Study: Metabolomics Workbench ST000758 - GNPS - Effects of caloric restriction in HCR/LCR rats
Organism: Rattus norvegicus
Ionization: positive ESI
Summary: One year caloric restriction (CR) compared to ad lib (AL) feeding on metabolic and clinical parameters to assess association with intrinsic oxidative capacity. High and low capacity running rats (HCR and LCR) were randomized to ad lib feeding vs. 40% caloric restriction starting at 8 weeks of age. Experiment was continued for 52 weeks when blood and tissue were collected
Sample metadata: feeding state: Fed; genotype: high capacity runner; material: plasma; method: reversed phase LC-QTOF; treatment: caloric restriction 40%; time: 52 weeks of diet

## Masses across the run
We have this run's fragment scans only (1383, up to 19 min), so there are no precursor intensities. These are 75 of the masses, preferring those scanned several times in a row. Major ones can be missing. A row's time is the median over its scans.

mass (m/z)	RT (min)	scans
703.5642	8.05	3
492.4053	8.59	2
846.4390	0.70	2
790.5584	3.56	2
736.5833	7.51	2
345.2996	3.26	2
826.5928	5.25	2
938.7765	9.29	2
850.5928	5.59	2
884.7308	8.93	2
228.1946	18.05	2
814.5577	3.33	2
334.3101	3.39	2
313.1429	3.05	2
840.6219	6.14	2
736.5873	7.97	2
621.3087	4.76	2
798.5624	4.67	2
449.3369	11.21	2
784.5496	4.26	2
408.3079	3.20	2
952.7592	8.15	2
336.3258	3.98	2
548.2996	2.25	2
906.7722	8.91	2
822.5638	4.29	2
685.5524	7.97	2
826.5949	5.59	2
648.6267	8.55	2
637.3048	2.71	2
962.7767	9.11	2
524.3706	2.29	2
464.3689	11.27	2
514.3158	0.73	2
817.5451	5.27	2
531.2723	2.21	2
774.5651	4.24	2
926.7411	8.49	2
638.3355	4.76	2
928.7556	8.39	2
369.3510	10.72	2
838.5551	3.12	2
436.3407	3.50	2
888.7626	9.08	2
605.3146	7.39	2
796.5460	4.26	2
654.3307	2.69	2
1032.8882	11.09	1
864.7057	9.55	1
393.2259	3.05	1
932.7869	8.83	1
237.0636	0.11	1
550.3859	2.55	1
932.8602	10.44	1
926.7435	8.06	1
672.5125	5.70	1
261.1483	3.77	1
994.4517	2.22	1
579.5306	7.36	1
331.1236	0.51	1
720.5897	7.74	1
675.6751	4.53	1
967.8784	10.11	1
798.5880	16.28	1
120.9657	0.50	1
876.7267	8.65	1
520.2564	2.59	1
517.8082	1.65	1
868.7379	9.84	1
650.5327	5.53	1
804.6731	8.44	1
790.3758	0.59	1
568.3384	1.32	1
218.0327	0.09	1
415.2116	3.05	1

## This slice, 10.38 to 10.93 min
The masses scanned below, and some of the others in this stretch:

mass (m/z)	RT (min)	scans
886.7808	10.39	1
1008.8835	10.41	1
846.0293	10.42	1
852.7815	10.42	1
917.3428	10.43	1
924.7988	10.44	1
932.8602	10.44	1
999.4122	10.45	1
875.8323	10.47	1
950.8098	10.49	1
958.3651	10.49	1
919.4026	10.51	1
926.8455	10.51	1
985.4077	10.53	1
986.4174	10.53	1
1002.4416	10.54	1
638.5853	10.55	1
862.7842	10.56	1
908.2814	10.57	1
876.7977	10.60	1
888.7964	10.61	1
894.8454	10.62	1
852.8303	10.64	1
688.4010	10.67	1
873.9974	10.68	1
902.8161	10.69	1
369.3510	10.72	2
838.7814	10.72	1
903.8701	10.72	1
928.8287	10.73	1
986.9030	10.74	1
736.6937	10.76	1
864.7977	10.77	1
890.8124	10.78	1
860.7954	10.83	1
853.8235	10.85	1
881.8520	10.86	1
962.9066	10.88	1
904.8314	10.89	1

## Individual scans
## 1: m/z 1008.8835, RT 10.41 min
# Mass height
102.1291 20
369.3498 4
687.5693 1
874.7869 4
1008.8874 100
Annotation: Best ion formula, uncertain: C65H116NO6+. What was isolated is the M+2 isotope of that ion. Confidence 0.81.

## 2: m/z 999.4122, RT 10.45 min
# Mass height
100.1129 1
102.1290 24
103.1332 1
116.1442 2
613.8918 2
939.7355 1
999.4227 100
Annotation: By mass alone: 116.1442 C7H18N+, 102.1290 C6H16N+.

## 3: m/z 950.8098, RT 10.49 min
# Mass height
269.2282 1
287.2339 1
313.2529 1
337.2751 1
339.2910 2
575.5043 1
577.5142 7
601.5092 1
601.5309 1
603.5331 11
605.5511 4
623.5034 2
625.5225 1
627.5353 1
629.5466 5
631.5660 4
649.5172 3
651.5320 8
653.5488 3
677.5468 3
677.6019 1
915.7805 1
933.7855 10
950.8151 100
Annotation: The ion is C61H108NO6+. Confidence 1.00. Likely class: Glycerolipids.
Fragment ions: 269.2282 C20H29+; 313.2529 C22H33O+; 337.2751 C21H37O3+; 339.2910 C21H39O3+; 575.5043 C37H67O4+; 603.5331 C39H71O4+; 605.5511 C39H73O4+; 623.5034 C41H67O4+; 625.5225 C41H69O4+; 627.5353 C41H71O4+; 631.5660 C41H75O4+; 649.5172 C43H69O4+; 651.5320 C43H71O4+; 653.5488 C43H73O4+; 915.7805 C61H103O5+ loss of H2O + NH3; 950.8151 C61H108NO6+ (precursor)

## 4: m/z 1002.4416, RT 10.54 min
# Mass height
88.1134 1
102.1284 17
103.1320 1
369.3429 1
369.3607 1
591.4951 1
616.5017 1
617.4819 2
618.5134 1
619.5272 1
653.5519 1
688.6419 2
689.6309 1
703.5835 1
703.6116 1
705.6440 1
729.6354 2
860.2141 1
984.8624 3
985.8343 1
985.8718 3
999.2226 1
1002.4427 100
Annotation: By mass alone: 102.1284 C6H16N+, 88.1134 C5H14N+.

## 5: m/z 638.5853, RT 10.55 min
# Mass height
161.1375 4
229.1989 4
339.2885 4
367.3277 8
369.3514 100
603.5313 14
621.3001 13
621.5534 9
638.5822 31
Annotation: Level 3: CE 16:2 | C43H72O2 | [M+NH4]+.
Fragment ions: 369.3514 C27H45+; 638.5822 C43H76NO2+ (precursor)

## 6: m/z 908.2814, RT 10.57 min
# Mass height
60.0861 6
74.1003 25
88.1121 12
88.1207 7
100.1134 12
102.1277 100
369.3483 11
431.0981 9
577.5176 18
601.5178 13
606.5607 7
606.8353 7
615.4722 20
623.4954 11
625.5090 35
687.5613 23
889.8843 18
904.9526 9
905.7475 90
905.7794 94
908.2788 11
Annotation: By mass alone: 102.1277 C6H16N+, 100.1134 C6H14N+, 88.1121 C5H14N+.

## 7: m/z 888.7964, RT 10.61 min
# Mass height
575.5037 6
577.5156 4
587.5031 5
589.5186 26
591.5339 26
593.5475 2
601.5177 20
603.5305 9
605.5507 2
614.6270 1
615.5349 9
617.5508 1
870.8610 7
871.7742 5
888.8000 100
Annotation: Lipid: TG 53:3 (C56H102O6, [M+NH4]+).
Fragment ions: 575.5037 C37H67O4+; 587.5031 C38H67O4+; 589.5186 C38H69O4+; 591.5339 C38H71O4+; 601.5177 C39H69O4+; 605.5507 C39H73O4+; 614.6270 C42H80NO+; 615.5349 C40H71O4+; 617.5508 C40H73O4+; 871.7742 C56H103O6+ loss of NH3; 888.8000 C56H106NO6+ (precursor)

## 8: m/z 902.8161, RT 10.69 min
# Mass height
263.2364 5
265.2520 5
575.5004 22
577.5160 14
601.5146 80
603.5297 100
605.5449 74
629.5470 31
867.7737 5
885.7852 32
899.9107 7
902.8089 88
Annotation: Level 4: C57H108NO6+.
Fragment ions: 263.2364 C18H31O+; 265.2520 C18H33O+; 902.8089 C57H108NO6+ (precursor)

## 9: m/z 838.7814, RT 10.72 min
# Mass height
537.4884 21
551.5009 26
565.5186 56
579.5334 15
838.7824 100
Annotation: Lipid: TG 49:0 (C52H100O6, [M+NH4]+).
Fragment ions: 537.4884 C34H65O4+; 551.5009 C35H67O4+; 565.5186 C36H69O4+; 579.5334 C37H71O4+; 838.7824 C52H104NO6+ (precursor)

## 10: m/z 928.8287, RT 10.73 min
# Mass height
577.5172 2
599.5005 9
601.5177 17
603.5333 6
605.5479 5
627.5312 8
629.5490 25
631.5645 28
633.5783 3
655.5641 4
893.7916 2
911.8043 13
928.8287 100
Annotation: Lipid: TG 56:4 (C59H106O6, [M+NH4]+).
Fragment ions: 577.5172 C37H69O4+; 601.5177 C39H69O4+; 603.5333 C39H71O4+; 605.5479 C39H73O4+; 629.5490 C41H73O4+; 631.5645 C41H75O4+; 655.5641 C43H75O4+; 893.7916 C59H105O5+ loss of H2O + NH3; 911.8043 C59H107O6+ loss of NH3; 928.8287 C59H110NO6+ (precursor)

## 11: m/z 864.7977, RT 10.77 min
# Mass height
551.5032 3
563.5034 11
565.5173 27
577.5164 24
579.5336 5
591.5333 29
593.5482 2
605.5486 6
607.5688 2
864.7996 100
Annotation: Lipid: TG 51:1 (C54H102O6, [M+NH4]+).
Fragment ions: 551.5032 C35H67O4+; 563.5034 C36H67O4+; 565.5173 C36H69O4+; 579.5336 C37H71O4+; 591.5333 C38H71O4+; 593.5482 C38H73O4+; 605.5486 C39H73O4+; 607.5688 C39H75O4+; 864.7996 C54H106NO6+ (precursor)

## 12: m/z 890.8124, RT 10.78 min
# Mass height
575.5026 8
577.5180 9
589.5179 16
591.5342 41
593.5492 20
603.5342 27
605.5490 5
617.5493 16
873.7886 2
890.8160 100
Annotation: Lipid: TG 53:2 (C56H104O6, [M+NH4]+).
Fragment ions: 575.5026 C37H67O4+; 577.5180 C37H69O4+; 589.5179 C38H69O4+; 591.5342 C38H71O4+; 593.5492 C38H73O4+; 603.5342 C39H71O4+; 605.5490 C39H73O4+; 617.5493 C40H73O4+; 873.7886 C56H105O6+ loss of NH3; 890.8160 C56H108NO6+ (precursor)

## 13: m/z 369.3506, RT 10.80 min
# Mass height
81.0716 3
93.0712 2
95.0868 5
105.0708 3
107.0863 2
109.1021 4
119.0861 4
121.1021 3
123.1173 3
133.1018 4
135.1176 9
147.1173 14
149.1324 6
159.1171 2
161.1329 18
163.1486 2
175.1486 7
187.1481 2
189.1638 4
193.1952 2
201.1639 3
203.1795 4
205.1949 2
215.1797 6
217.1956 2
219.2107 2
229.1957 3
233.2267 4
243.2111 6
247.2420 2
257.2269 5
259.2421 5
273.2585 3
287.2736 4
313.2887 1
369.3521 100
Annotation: The ion is C27H45+. Confidence 1.00. Likely class: Steroids and steroid derivatives.
Fragment ions: 93.0712 C7H9+; 95.0868 C7H11+; 105.0708 C8H9+; 107.0863 C8H11+; 109.1021 C8H13+; 119.0861 C9H11+; 121.1021 C9H13+; 123.1173 C9H15+; 133.1018 C10H13+; 135.1176 C10H15+; 147.1173 C11H15+; 149.1324 C11H17+; 159.1171 C12H15+; 161.1329 C12H17+; 163.1486 C12H19+; 175.1486 C13H19+ loss of C14H26; 187.1481 C14H19+ loss of C13H26; 189.1638 C14H21+ loss of C13H24; 193.1952 C14H25+ loss of C13H20; 201.1639 C15H21+ loss of C12H24; 203.1795 C15H23+ loss of C12H22; 205.1949 C15H25+ loss of C12H20; 215.1797 C16H23+ loss of C11H22; 217.1956 C16H25+ loss of C11H20; 219.2107 C16H27+ loss of C11H18; 229.1957 C17H25+ loss of C10H20; 233.2267 C17H29+ loss of C10H16; 243.2111 C18H27+ loss of C9H18; 247.2420 C18H31+ loss of C9H14; 257.2269 C19H29+ loss of C8H16; 259.2421 C19H31+ loss of C8H14; 273.2585 C20H33+ loss of C7H12; 287.2736 C21H35+ loss of C6H10; 313.2887 C23H37+ loss of C4H8; 369.3521 C27H45+ (precursor)

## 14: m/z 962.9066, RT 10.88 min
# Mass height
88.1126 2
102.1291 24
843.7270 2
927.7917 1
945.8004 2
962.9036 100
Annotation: By mass alone: 102.1291 C6H16N+, 88.1126 C5H14N+.

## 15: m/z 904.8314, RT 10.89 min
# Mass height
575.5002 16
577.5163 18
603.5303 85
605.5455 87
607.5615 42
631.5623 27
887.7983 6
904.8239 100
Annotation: triacylglycerol; TG 54:2; C57H106O6; [M+NH4]+.

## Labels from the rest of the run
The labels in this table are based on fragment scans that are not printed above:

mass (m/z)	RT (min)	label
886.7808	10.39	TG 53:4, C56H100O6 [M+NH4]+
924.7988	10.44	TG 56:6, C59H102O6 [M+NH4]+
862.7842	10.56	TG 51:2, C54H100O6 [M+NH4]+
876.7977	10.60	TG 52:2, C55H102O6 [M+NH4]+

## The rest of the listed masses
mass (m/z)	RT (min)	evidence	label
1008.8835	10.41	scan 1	perhaps an isotope peak of C65H116NO6+
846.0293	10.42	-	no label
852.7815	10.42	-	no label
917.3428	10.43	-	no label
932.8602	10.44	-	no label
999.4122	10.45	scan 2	no label
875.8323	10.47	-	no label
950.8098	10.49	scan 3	C61H108NO6+
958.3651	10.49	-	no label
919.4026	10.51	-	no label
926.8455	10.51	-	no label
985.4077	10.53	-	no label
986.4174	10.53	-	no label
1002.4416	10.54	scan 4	no label
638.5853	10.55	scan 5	CE 16:2, C43H72O2 [M+NH4]+
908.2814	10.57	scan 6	no label
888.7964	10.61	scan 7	TG 53:3, C56H102O6 [M+NH4]+
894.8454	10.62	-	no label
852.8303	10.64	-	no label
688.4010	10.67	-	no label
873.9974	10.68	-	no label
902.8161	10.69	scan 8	C57H108NO6+
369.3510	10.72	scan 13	C27H45+
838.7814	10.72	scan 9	TG 49:0, C52H100O6 [M+NH4]+
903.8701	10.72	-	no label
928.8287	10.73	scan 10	TG 56:4, C59H106O6 [M+NH4]+
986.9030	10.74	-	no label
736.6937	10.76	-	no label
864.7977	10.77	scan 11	TG 51:1, C54H102O6 [M+NH4]+
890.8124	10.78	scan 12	TG 53:2, C56H104O6 [M+NH4]+
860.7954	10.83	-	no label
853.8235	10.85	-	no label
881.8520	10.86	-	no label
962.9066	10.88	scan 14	no label
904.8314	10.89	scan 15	TG 54:2, C57H106O6 [M+NH4]+